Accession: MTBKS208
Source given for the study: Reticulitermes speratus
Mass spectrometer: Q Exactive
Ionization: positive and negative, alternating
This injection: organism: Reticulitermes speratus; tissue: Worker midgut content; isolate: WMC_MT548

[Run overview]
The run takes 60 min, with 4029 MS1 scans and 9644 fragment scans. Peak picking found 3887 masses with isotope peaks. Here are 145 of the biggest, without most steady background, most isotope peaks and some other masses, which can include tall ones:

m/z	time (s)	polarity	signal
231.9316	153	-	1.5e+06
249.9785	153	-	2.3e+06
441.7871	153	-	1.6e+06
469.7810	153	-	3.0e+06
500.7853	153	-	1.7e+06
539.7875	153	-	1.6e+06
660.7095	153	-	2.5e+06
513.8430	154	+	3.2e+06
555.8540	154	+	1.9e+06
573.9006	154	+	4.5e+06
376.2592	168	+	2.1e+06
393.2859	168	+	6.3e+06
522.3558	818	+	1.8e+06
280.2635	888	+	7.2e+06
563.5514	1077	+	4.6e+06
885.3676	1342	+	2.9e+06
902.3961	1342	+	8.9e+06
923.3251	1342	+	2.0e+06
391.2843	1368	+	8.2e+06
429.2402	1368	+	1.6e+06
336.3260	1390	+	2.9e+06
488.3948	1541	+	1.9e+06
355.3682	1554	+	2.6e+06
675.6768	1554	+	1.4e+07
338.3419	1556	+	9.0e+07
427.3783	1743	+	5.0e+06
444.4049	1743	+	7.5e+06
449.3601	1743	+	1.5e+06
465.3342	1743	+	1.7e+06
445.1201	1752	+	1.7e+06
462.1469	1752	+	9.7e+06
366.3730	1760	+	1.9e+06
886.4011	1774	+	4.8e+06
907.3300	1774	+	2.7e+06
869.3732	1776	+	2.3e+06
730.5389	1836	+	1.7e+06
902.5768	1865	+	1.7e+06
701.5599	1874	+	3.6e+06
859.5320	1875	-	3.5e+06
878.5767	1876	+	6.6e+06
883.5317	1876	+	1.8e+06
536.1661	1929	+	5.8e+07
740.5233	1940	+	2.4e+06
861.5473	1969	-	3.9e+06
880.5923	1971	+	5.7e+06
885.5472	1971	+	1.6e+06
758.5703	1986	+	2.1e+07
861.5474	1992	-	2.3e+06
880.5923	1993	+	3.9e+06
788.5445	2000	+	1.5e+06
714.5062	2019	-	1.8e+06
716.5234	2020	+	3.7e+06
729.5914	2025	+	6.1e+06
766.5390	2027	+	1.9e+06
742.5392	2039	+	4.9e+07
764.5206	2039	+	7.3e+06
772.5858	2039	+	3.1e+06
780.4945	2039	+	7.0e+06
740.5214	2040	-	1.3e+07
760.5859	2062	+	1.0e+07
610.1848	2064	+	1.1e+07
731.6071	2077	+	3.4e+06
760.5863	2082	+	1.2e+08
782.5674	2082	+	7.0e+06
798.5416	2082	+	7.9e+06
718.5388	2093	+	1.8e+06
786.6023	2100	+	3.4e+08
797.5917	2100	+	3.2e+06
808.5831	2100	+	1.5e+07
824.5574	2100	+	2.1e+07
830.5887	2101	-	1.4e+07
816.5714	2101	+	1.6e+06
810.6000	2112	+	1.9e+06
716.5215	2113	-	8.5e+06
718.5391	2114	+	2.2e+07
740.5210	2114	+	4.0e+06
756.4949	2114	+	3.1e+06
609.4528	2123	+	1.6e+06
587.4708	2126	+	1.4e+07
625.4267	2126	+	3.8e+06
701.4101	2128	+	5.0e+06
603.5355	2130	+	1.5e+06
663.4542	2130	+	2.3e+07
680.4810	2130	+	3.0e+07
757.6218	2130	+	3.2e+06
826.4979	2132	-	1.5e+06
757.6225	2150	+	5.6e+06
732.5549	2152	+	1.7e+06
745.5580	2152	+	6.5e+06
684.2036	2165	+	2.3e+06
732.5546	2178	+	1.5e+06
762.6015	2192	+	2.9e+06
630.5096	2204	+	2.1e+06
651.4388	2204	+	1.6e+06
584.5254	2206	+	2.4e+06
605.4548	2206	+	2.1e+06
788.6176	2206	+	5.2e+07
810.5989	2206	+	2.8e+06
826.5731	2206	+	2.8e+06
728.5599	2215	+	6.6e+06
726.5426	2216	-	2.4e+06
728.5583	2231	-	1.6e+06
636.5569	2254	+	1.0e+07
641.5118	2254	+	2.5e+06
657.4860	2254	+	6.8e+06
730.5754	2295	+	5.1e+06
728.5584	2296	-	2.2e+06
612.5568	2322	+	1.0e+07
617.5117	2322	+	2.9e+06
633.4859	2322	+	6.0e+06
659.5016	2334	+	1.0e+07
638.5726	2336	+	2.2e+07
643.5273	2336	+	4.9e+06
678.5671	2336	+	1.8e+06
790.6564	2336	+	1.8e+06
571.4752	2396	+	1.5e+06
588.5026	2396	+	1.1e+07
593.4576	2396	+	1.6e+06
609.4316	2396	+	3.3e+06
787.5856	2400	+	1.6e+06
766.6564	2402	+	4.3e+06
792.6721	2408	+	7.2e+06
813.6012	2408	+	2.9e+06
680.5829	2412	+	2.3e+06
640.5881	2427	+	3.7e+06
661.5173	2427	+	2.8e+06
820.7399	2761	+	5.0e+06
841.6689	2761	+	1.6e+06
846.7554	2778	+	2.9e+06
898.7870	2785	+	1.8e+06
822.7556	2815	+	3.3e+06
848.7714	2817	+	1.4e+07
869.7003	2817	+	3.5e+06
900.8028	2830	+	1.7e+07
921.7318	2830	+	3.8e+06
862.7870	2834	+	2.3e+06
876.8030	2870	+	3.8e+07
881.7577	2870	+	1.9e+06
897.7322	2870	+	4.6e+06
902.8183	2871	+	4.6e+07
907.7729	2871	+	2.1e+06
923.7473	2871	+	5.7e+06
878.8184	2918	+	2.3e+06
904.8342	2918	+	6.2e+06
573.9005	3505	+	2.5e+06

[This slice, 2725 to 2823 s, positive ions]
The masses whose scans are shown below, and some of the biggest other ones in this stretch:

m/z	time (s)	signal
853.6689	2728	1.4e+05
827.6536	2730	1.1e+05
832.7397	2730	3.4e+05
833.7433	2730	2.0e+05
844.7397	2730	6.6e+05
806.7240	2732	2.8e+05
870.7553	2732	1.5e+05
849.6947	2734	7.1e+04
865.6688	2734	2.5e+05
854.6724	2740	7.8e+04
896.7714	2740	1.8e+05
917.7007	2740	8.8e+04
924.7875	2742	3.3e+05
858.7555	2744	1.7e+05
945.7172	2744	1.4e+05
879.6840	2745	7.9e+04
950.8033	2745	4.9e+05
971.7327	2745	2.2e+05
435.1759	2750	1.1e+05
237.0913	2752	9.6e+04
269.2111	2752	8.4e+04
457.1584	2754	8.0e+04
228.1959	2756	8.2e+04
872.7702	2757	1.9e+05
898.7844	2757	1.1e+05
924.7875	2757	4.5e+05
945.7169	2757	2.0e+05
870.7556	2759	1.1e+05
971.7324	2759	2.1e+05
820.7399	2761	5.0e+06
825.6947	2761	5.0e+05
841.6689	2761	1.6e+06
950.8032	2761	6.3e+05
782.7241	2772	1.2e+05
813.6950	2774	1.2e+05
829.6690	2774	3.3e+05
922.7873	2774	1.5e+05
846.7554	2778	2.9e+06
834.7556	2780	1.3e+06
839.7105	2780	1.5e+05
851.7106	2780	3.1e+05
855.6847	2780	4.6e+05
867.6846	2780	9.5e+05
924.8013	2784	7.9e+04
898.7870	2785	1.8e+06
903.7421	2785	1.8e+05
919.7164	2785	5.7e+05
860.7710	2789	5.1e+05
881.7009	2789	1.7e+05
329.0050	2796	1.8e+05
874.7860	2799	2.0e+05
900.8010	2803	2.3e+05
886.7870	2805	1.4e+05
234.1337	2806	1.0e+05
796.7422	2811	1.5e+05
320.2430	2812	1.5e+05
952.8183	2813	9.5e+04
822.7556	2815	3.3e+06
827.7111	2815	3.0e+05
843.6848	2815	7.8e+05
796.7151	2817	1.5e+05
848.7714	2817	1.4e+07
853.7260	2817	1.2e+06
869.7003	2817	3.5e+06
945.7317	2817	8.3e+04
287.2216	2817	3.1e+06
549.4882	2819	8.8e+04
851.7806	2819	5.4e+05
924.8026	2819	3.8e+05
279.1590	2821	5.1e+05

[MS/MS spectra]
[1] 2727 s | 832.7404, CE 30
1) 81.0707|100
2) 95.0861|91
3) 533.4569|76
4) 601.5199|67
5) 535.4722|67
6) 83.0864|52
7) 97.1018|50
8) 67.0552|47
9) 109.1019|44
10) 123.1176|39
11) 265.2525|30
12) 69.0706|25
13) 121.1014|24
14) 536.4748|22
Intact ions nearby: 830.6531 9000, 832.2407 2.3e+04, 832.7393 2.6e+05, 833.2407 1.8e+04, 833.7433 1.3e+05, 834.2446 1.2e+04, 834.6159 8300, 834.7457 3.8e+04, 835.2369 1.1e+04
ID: Lipid: TG 49:3 (C52H94O6, [M+NH4]+). Only the total of carbons and double bonds is known.
Peak formulas, by exact mass:
67.0552 C5H7+
69.0706 C5H9+
81.0707 C6H9+
83.0864 C6H11+
95.0861 C7H11+
97.1018 C7H13+
109.1019 C8H13+
121.1014 C9H13+
123.1176 C9H15+
265.2525 C18H33O+
533.4569 C34H61O4+
535.4722 C34H63O4+
601.5199 C39H69O4+

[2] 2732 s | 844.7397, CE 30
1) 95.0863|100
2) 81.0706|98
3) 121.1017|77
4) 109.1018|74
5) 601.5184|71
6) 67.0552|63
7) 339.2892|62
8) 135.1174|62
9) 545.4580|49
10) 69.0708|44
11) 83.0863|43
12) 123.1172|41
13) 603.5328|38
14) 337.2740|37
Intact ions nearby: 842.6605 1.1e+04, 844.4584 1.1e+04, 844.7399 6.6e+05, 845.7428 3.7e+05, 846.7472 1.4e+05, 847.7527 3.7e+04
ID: triacylglycerol; TG 50:4; C53H94O6; [M+NH4]+.
Peak formulas, by exact mass:
67.0552 C5H7+
69.0708 C5H9+
81.0706 C6H9+
83.0863 C6H11+
95.0863 C7H11+
109.1018 C8H13+
121.1017 C9H13+
123.1172 C9H15+
135.1174 C10H15+
337.2740 C21H37O3+
545.4580 C35H61O4+

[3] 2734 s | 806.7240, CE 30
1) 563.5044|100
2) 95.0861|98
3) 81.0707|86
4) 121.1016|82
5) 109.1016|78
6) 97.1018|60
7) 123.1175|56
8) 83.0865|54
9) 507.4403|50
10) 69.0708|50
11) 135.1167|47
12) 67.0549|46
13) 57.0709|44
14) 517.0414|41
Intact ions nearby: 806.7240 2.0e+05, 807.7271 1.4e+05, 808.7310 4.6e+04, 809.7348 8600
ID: Composition C50H96NO6+; not identified further. (p = 1.00). Class: Glycerolipids.
Peak formulas, by exact mass:
57.0709 C4H9+
67.0549 C5H7+
69.0708 C5H9+
81.0707 C6H9+
83.0865 C6H11+
95.0861 C7H11+
97.1018 C7H13+
109.1016 C8H13+
121.1016 C9H13+
123.1175 C9H15+
135.1167 C10H15+
563.5044 C36H67O4+

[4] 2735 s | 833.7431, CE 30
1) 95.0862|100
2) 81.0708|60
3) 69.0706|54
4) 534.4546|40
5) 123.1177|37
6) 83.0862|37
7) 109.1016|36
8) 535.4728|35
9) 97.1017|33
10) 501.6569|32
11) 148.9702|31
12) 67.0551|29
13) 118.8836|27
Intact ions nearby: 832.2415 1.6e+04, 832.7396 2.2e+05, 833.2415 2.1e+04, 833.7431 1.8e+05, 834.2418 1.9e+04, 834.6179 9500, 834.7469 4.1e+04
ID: Composition C52H98NO6+; not identified further. (p = 0.97) Class: Glycerolipids. The selected precursor is its M+1 isotope peak.

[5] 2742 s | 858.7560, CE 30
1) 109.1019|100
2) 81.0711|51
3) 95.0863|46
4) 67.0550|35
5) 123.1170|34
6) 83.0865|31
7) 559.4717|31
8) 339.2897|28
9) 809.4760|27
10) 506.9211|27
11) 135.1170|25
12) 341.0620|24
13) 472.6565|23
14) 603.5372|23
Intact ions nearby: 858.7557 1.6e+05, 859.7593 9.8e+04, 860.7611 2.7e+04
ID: Lipid: TG 51:4 (C54H96O6, [M+NH4]+). Sum composition; the individual chains are not resolved.
Peak formulas, by exact mass:
67.0550 C5H7+
81.0711 C6H9+
83.0865 C6H11+
95.0863 C7H11+
109.1019 C8H13+
123.1170 C9H15+
135.1170 C10H15+
339.2897 C21H39O3+
603.5372 C39H71O4+

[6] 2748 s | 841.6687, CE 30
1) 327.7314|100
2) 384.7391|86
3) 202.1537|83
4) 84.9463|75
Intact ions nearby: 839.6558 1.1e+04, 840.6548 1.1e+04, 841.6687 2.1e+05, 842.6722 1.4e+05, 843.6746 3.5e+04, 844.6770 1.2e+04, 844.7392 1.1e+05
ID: Ion formula probably C51H94KO6+. This ion alone may not settle the call. Much of the strong signal is not assigned to this ion.

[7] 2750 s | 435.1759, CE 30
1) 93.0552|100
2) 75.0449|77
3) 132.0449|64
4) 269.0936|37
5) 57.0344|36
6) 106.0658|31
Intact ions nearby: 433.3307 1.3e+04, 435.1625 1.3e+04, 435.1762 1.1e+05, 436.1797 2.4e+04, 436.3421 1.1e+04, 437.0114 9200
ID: Ion formula probably C21H27N2O8+. (p = 0.63).
Peak formulas, by exact mass:
57.0344 C3H5O+
75.0449 C3H7O2+
93.0552 C3H9O3+
106.0658 C7H8N+
132.0449 C8H6NO+
269.0936 C15H13N2O3+
Ranked candidates for C21H26N2O8 [M+H]+:
18% O=C(Nc1ccc(Cc2ccc(NC(=O)OCC(O)CO)cc2)cc1)OCC(O)CO (in silico)
82% something else

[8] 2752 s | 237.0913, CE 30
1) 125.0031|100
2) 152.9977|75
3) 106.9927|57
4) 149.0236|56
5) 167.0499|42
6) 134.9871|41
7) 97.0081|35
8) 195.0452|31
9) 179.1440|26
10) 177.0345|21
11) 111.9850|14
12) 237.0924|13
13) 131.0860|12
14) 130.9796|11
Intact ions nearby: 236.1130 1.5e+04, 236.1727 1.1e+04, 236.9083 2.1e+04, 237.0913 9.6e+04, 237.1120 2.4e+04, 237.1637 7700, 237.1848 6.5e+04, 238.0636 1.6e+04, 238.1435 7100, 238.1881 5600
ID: Precursor loses C3H6 to 195.0452. No formula scored well. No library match. The spectrum may be mixed.

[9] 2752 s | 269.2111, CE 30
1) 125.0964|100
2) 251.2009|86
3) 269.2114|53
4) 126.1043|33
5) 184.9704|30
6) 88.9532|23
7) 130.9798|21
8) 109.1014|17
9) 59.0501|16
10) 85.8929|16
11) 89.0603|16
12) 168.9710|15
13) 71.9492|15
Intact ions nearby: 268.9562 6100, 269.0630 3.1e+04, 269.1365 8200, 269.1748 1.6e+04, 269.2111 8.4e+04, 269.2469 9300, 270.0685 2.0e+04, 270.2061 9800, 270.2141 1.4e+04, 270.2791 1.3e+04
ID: Tentatively 2,2,4-Trimethyl-1,3-pentadienol diisobutyrate, CC(C)C(=O)OCC(C)(C)C(OC(=O)C(C)C)C(C)C (C16H30O4, [M+H-H2O]+). This ion alone may not settle the call. (p = 0.54).
Peak formulas, by exact mass:
59.0501 C3H7O+
109.1014 C8H13+
125.0964 C8H13O+
251.2009 C16H27O2+ loss of H2O
269.2114 C16H29O3+ precursor

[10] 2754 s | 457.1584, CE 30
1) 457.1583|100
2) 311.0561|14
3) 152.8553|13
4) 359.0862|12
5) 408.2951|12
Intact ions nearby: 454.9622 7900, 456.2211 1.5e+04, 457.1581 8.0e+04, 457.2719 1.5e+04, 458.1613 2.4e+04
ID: Likely formula C21H26N2O8 ([M+Na]+, ion C21H26N2NaO8+). This ion alone may not settle the call. (p = 0.77).
Peak formulas, by exact mass:
359.0862 C15H16N2NaO7+ loss of C6H10O
457.1583 C21H26N2NaO8+ precursor

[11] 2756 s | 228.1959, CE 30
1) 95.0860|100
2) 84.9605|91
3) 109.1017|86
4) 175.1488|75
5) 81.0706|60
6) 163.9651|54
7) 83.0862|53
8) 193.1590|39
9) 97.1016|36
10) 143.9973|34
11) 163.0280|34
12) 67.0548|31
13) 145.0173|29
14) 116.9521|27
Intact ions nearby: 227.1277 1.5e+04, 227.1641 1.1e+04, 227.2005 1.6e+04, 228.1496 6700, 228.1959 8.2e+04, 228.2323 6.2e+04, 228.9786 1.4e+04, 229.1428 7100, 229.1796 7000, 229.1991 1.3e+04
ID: Tentatively 1-(heptan-2-ylamino)cyclopentane-1-carboxylic acid, CCCCCC(C)NC1(C(=O)O)CCCC1 or a related isomer (C13H25NO2, [M+H]+). (p = 0.61) Class: Carboxylic acids and derivatives. The spectrum may be mixed.
Peak formulas, by exact mass:
67.0548 C5H7+
81.0706 C6H9+
83.0862 C6H11+
95.0860 C7H11+
97.1016 C7H13+
109.1017 C8H13+
175.1488 C13H19+ loss of 2 H2O + NH3
193.1590 C13H21O+ loss of H2O + NH3
Ranked candidates for C13H25NO2 [M+H]+:
47% 1-(heptan-2-ylamino)cyclopentane-1-carboxylic acid, CCCCCC(C)NC1(C(=O)O)CCCC1
53% something else

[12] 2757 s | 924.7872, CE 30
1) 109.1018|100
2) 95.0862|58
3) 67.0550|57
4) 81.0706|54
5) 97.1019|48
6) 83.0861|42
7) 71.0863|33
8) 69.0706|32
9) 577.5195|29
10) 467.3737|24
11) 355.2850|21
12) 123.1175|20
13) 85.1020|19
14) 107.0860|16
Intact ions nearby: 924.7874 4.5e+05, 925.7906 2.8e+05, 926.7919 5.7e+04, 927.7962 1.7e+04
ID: No formula scored well. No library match.

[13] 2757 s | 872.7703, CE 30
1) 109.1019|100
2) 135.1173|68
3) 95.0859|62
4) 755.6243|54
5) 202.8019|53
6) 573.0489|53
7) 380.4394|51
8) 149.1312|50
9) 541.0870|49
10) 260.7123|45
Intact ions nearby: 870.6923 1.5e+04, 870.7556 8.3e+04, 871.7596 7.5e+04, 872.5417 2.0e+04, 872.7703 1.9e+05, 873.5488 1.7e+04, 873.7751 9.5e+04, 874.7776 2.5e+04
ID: Ion formula probably C55H102NO6+.

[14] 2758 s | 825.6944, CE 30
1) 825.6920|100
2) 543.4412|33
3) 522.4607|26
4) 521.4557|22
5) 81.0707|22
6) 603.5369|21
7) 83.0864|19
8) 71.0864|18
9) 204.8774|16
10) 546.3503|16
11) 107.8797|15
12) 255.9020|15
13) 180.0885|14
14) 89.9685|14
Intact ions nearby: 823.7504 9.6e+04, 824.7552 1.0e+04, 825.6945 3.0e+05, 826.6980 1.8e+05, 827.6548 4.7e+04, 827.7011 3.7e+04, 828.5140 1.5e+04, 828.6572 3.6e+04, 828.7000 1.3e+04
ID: Elutes with scan 6, and together they fit one molecule, C51H94O6, as [M+K]+ there and [M+Na]+ here. That would make the ion C51H94NaO6+.
Peak formulas, by exact mass:
71.0864 C5H11+
81.0707 C6H9+
83.0864 C6H11+
521.4557 C31H62NaO4+
603.5369 C39H71O4+
825.6920 C51H94NaO6+ precursor

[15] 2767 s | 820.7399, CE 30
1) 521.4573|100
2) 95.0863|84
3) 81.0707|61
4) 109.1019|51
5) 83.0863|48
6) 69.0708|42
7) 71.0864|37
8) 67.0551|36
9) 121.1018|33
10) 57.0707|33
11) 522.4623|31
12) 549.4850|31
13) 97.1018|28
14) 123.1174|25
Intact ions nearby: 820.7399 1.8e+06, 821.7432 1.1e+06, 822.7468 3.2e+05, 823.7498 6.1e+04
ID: This mass peaks at the same time as that of scan 6, and the two masses fit one molecule, C51H94O6, as [M+K]+ there and [M+NH4]+ here. Lipid: TG 48:2 (C51H94O6, [M+NH4]+).
Peak formulas, by exact mass:
57.0707 C4H9+
67.0551 C5H7+
69.0708 C5H9+
71.0864 C5H11+
81.0707 C6H9+
83.0863 C6H11+
95.0863 C7H11+
97.1018 C7H13+
109.1019 C8H13+
121.1018 C9H13+
123.1174 C9H15+
521.4573 C33H61O4+

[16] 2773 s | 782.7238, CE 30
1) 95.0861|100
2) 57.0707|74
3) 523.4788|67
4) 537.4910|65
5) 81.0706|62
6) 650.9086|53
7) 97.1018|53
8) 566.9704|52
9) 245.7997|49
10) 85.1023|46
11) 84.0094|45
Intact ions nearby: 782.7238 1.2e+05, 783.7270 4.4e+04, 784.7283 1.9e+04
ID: Ion formula probably C48H96NO6+.
Peak formulas, by exact mass:
57.0707 C4H9+
81.0706 C6H9+
85.1023 C6H13+
95.0861 C7H11+
97.1018 C7H13+

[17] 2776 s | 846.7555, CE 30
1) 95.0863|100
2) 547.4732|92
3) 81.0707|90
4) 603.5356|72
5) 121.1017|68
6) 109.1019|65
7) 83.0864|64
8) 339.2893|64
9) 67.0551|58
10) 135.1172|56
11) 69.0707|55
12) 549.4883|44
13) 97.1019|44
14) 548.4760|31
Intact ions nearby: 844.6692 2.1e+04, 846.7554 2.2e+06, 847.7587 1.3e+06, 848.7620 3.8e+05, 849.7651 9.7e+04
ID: Level 3: TG 50:3 | C53H96O6 | [M+NH4]+.
Peak formulas, by exact mass:
67.0551 C5H7+
69.0707 C5H9+
81.0707 C6H9+
83.0864 C6H11+
95.0863 C7H11+
97.1019 C7H13+
109.1019 C8H13+
121.1017 C9H13+
135.1172 C10H15+
339.2893 C21H39O3+
547.4732 C35H63O4+
549.4883 C35H65O4+
603.5356 C39H71O4+

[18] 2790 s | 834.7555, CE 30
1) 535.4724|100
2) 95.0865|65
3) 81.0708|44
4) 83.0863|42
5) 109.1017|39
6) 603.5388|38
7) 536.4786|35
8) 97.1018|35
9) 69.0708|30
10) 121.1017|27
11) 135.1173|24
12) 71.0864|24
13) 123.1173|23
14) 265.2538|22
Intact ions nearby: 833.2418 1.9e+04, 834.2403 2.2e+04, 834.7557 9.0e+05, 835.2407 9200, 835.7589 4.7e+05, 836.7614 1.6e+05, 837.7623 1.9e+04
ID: Level 3: TG 49:2 | C52H96O6 | [M+NH4]+.
Peak formulas, by exact mass:
69.0708 C5H9+
71.0864 C5H11+
81.0708 C6H9+
83.0863 C6H11+
95.0865 C7H11+
97.1018 C7H13+
109.1017 C8H13+
121.1017 C9H13+
123.1173 C9H15+
135.1173 C10H15+
265.2538 C18H33O+
535.4724 C34H63O4+

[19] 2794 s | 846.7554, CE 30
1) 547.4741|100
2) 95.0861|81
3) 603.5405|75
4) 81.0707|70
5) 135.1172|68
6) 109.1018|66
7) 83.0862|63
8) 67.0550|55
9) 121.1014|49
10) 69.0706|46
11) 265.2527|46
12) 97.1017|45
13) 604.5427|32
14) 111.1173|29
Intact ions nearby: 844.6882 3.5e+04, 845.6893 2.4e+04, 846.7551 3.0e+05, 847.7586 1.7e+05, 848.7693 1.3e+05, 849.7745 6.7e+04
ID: Ion formula probably C53H100NO6+.
Peak formulas, by exact mass:
67.0550 C5H7+
69.0706 C5H9+
81.0707 C6H9+
83.0862 C6H11+
95.0861 C7H11+
97.1017 C7H13+
109.1018 C8H13+
111.1173 C8H15+
121.1014 C9H13+
135.1172 C10H15+
265.2527 C18H33O+
547.4741 C35H63O4+

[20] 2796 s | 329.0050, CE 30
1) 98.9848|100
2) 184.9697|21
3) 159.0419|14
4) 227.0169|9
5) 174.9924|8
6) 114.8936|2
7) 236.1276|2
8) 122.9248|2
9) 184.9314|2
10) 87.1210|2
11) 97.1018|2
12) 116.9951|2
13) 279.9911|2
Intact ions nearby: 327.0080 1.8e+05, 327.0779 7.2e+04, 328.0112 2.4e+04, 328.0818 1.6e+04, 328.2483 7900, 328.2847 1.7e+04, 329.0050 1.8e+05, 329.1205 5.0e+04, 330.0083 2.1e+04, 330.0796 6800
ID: Candidate ion formulas, none certain: C9H10N2NaO8S+, score 0.10. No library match.

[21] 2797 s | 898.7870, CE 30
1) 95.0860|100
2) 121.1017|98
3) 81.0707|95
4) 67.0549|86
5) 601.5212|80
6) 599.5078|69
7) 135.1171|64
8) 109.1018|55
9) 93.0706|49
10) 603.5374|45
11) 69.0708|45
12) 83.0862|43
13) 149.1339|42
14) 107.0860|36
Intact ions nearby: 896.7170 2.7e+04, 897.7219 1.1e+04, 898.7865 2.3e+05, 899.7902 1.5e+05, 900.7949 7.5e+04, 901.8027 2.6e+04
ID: Composition C57H104NO6+; not identified further. (p = 0.96).
Peak formulas, by exact mass:
67.0549 C5H7+
69.0708 C5H9+
81.0707 C6H9+
83.0862 C6H11+
93.0706 C7H9+
95.0860 C7H11+
107.0860 C8H11+
109.1018 C8H13+
121.1017 C9H13+
135.1171 C10H15+
149.1339 C11H17+
601.5212 C39H69O4+
603.5374 C39H71O4+

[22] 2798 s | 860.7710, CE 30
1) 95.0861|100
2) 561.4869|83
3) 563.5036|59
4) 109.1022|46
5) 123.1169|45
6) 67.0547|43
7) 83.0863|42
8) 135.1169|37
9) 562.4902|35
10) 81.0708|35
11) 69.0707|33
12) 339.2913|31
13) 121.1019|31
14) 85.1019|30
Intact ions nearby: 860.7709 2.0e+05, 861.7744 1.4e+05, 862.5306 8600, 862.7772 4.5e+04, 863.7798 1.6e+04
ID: triacylglycerol; TG 51:3; C54H98O6; [M+NH4]+.
Peak formulas, by exact mass:
67.0547 C5H7+
69.0707 C5H9+
81.0708 C6H9+
83.0863 C6H11+
85.1019 C6H13+
95.0861 C7H11+
109.1022 C8H13+
121.1019 C9H13+
123.1169 C9H15+
135.1169 C10H15+
563.5036 C36H67O4+

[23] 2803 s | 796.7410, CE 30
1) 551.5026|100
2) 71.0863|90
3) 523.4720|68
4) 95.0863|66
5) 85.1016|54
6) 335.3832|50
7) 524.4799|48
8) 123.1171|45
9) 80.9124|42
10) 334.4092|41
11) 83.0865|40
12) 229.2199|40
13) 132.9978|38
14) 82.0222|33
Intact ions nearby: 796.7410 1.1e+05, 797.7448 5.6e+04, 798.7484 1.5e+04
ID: [M+NH4]+ of TG 46:0, C49H94O6 (rule-based lipid annotation). Only the total of carbons and double bonds is known.
Peak formulas, by exact mass:
71.0863 C5H11+
83.0865 C6H11+
85.1016 C6H13+
95.0863 C7H11+
123.1171 C9H15+
523.4720 C33H63O4+

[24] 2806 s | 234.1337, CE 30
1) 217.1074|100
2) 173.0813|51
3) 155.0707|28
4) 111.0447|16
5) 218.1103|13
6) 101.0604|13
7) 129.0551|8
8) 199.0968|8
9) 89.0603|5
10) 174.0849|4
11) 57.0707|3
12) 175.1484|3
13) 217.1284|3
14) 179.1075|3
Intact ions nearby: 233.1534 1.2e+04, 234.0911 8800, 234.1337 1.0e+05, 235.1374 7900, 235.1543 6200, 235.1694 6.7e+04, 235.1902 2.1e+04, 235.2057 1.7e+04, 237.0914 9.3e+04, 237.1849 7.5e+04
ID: Composition C10H20NO5+; not identified further. (p = 1.00).
Peak formulas, by exact mass:
89.0603 C4H9O2+
101.0604 C5H9O2+
111.0447 C6H7O2+
129.0551 C6H9O3+
155.0707 C8H11O3+
173.0813 C8H13O4+ loss of C2H7NO
199.0968 C10H15O4+ loss of H2O + NH3
217.1074 C10H17O5+ loss of NH3

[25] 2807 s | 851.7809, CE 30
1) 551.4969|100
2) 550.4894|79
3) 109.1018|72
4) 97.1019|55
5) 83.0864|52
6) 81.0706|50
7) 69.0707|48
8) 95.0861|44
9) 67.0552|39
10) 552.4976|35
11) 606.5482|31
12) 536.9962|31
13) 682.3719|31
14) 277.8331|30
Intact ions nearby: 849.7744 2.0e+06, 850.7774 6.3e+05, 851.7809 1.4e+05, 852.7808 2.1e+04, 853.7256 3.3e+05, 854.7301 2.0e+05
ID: Composition C52H103N2O6+; not identified further. This ion alone may not settle the call.

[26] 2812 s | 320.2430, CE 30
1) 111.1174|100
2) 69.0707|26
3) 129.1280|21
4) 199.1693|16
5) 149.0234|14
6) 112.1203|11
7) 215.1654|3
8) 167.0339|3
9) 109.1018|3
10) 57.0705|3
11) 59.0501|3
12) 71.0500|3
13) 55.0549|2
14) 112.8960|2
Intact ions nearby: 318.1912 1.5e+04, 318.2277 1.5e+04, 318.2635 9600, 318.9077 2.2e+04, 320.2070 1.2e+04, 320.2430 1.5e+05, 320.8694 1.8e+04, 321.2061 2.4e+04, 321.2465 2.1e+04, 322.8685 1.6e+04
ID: Likely formula C16H30O5 ([M+NH4]+, ion C16H34NO5+). (p = 0.95).
Peak formulas, by exact mass:
69.0707 C5H9+
111.1174 C8H15+
129.1280 C8H17O+
199.1693 C12H23O2+

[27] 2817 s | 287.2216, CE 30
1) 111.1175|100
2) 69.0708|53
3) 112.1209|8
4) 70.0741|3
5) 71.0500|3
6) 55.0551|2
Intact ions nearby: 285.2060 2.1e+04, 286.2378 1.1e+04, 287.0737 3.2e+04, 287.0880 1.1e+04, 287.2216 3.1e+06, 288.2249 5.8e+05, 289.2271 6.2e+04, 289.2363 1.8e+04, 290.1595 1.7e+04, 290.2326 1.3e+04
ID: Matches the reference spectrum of 2,2,4-Trimethyl-1,3-pentadienol diisobutyrate. Formula C16H30O4, ion [M+H]+, structure CC(C)C(=O)OCC(C)(C)C(OC(=O)C(C)C)C(C)C. No standard was run, so an isomer is possible.
Peak formulas, by exact mass:
55.0551 C4H7+
69.0708 C5H9+
71.0500 C4H7O+ from *C(=O)C(C)C
111.1175 C8H15+

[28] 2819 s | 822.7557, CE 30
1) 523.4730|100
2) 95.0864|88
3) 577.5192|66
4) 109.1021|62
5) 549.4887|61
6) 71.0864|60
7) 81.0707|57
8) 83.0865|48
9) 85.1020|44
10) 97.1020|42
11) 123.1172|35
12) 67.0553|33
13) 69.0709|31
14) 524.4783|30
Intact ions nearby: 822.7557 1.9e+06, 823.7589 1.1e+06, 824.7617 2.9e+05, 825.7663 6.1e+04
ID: [M+NH4]+ of TG 48:1, C51H96O6 (rule-based lipid annotation). Only the total of carbons and double bonds is known.
Peak formulas, by exact mass:
67.0553 C5H7+
69.0709 C5H9+
71.0864 C5H11+
81.0707 C6H9+
83.0865 C6H11+
85.1020 C6H13+
95.0864 C7H11+
97.1020 C7H13+
109.1021 C8H13+
123.1172 C9H15+
523.4730 C33H63O4+
549.4887 C35H65O4+
577.5192 C37H69O4+

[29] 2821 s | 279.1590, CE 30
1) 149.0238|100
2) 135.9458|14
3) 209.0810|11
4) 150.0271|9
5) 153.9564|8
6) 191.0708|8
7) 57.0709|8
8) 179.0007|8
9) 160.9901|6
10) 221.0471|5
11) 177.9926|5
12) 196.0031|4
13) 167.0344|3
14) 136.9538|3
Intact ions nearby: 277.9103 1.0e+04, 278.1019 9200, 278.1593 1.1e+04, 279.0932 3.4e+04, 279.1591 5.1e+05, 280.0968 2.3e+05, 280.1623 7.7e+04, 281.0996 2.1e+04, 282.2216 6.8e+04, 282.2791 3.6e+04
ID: Likely formula C16H22O4 ([M+H]+, ion C16H23O4+). (p = 1.00).
Peak formulas, by exact mass:
57.0709 C4H9+
149.0238 C8H5O3+
191.0708 C11H11O3+ loss of C5H12O
209.0810 C11H13O4+ loss of C5H10

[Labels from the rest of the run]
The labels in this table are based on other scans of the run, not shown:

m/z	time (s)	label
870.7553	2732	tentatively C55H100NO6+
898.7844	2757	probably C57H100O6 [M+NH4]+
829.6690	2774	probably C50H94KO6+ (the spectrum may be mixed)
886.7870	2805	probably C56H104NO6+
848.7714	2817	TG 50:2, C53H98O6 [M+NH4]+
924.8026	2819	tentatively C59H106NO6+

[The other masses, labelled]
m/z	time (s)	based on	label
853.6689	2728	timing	probably [M+K]+ of the molecule that gives 832.7397 (TG 49:3)
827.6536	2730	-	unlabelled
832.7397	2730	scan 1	TG 49:3, C52H94O6 [M+NH4]+
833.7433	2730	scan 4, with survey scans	probably an isotope peak of 832.7397
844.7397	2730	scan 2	TG 50:4, C53H94O6 [M+NH4]+
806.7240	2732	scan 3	C50H96NO6+
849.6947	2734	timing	probably [M+Na]+ of the molecule that gives 844.7397 (TG 50:4)
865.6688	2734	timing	probably [M+K]+ of the molecule that gives 844.7397 (TG 50:4)
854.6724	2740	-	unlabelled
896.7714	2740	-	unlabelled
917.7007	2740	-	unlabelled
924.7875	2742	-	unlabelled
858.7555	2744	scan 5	TG 51:4, C54H96O6 [M+NH4]+
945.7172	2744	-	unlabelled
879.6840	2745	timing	probably [M+K]+ of the molecule that gives 858.7555 (TG 51:4)
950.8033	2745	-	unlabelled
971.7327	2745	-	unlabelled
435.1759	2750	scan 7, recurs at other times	tentatively C21H27N2O8+ (perhaps background, or a peak's tail)
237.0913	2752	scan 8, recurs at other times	unlabelled (perhaps background, or a peak's tail)
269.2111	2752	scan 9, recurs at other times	tentatively 2,2,4-Trimethyl-1,3-pentadienol diisobutyrate, C16H30O4 [M+H-H2O]+, usually a lab contaminant (perhaps background, or a peak's tail)
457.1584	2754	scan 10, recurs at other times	probably C21H26N2O8 [M+Na]+ (perhaps background, or a peak's tail)
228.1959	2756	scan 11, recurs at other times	tentatively 1-(heptan-2-ylamino)cyclopentane-1-carboxylic acid or an isomer, C13H25NO2 [M+H]+ (the spectrum may be mixed) (perhaps background, or a peak's tail)
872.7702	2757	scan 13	tentatively C55H102NO6+
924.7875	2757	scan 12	unlabelled
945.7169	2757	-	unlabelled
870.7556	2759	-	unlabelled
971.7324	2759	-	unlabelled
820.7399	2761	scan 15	TG 48:2, C51H94O6 [M+NH4]+
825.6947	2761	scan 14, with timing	probably [M+Na]+ of the molecule that gives 820.7399 (TG 48:2)
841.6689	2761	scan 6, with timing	probably [M+K]+ of the molecule that gives 820.7399 (TG 48:2)
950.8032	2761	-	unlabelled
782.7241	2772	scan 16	tentatively C48H96NO6+
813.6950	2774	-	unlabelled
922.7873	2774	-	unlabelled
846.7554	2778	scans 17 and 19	TG 50:3, C53H96O6 [M+NH4]+
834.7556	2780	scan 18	TG 49:2, C52H96O6 [M+NH4]+
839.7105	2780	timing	probably [M+Na]+ of the molecule that gives 834.7556 (TG 49:2)
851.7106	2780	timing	probably [M+Na]+ of the molecule that gives 846.7554 (TG 50:3)
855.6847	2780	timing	probably [M+K]+ of the molecule that gives 834.7556 (TG 49:2)
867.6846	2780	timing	probably [M+K]+ of the molecule that gives 846.7554 (TG 50:3)
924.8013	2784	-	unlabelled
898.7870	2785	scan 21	C57H104NO6+, which with 903.7421 and 919.7164 fits [M+NH4]+ of C57H100O6
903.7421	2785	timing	probably [M+Na]+ of the molecule that gives 898.7870 (C57H100O6)
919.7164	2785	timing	probably [M+K]+ of the molecule that gives 898.7870 (C57H100O6)
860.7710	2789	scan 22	TG 51:3, C54H98O6 [M+NH4]+
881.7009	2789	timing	probably [M+K]+ of the molecule that gives 860.7710 (TG 51:3)
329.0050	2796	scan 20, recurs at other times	unlabelled (perhaps background, or a peak's tail)
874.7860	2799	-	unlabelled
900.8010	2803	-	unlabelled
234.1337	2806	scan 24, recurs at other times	C10H20NO5+ (perhaps background, or a peak's tail)
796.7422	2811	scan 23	TG 46:0, C49H94O6 [M+NH4]+
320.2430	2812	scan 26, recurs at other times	probably C16H30O5 [M+NH4]+ (perhaps background, or a peak's tail)
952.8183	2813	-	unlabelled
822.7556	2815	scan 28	TG 48:1, C51H96O6 [M+NH4]+
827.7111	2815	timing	probably [M+Na]+ of the molecule that gives 822.7556 (TG 48:1)
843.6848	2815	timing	probably [M+K]+ of the molecule that gives 822.7556 (TG 48:1)
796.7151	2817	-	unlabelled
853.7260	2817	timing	probably [M+Na]+ of the molecule that gives 848.7714 (TG 50:2)
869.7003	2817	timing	probably [M+K]+ of the molecule that gives 848.7714 (TG 50:2)
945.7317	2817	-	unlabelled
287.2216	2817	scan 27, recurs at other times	putatively 2,2,4-Trimethyl-1,3-pentadienol diisobutyrate, C16H30O4 [M+H]+, usually a lab contaminant (perhaps background, or a peak's tail)
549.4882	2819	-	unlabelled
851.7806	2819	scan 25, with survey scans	probably an isotope peak of 848.7714, and not the ion that its scan alone suggests
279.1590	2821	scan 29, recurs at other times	probably C16H22O4 [M+H]+ (perhaps background, or a peak's tail)

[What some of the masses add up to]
- At 2730 s, 3 masses probably come from one molecule, TG 50:4 (C53H94O6): 844.7397 [M+NH4]+, 849.6947 [M+Na]+ and 865.6688 [M+K]+.
- At 2730 s, 2 masses probably come from one molecule, TG 49:3 (C52H94O6): 832.7397 [M+NH4]+ and 853.6689 [M+K]+.
- At 2744 s, 2 masses probably come from one molecule, TG 51:4 (C54H96O6): 858.7555 [M+NH4]+ and 879.6840 [M+K]+.
- At 2761 s, 3 masses probably come from one molecule, TG 48:2 (C51H94O6): 820.7399 [M+NH4]+, 825.6947 [M+Na]+ and 841.6689 [M+K]+.
- At 2778 s, 3 masses probably come from one molecule, TG 50:3 (C53H96O6): 846.7554 [M+NH4]+, 851.7106 [M+Na]+ and 867.6846 [M+K]+.
- At 2780 s, 3 masses probably come from one molecule, TG 49:2 (C52H96O6): 834.7556 [M+NH4]+, 839.7105 [M+Na]+ and 855.6847 [M+K]+.
- At 2785 s, 3 masses probably come from one molecule, C57H100O6: 898.7870 [M+NH4]+, 903.7421 [M+Na]+ and 919.7164 [M+K]+.
- At 2789 s, 2 masses probably come from one molecule, TG 51:3 (C54H98O6): 860.7710 [M+NH4]+ and 881.7009 [M+K]+.
- At 2815 s, 3 masses probably come from one molecule, TG 48:1 (C51H96O6): 822.7556 [M+NH4]+, 827.7111 [M+Na]+ and 843.6848 [M+K]+.
- At 2817 s, 3 masses probably come from one molecule, TG 50:2 (C53H98O6): 848.7714 [M+NH4]+, 853.7260 [M+Na]+ and 869.7003 [M+K]+.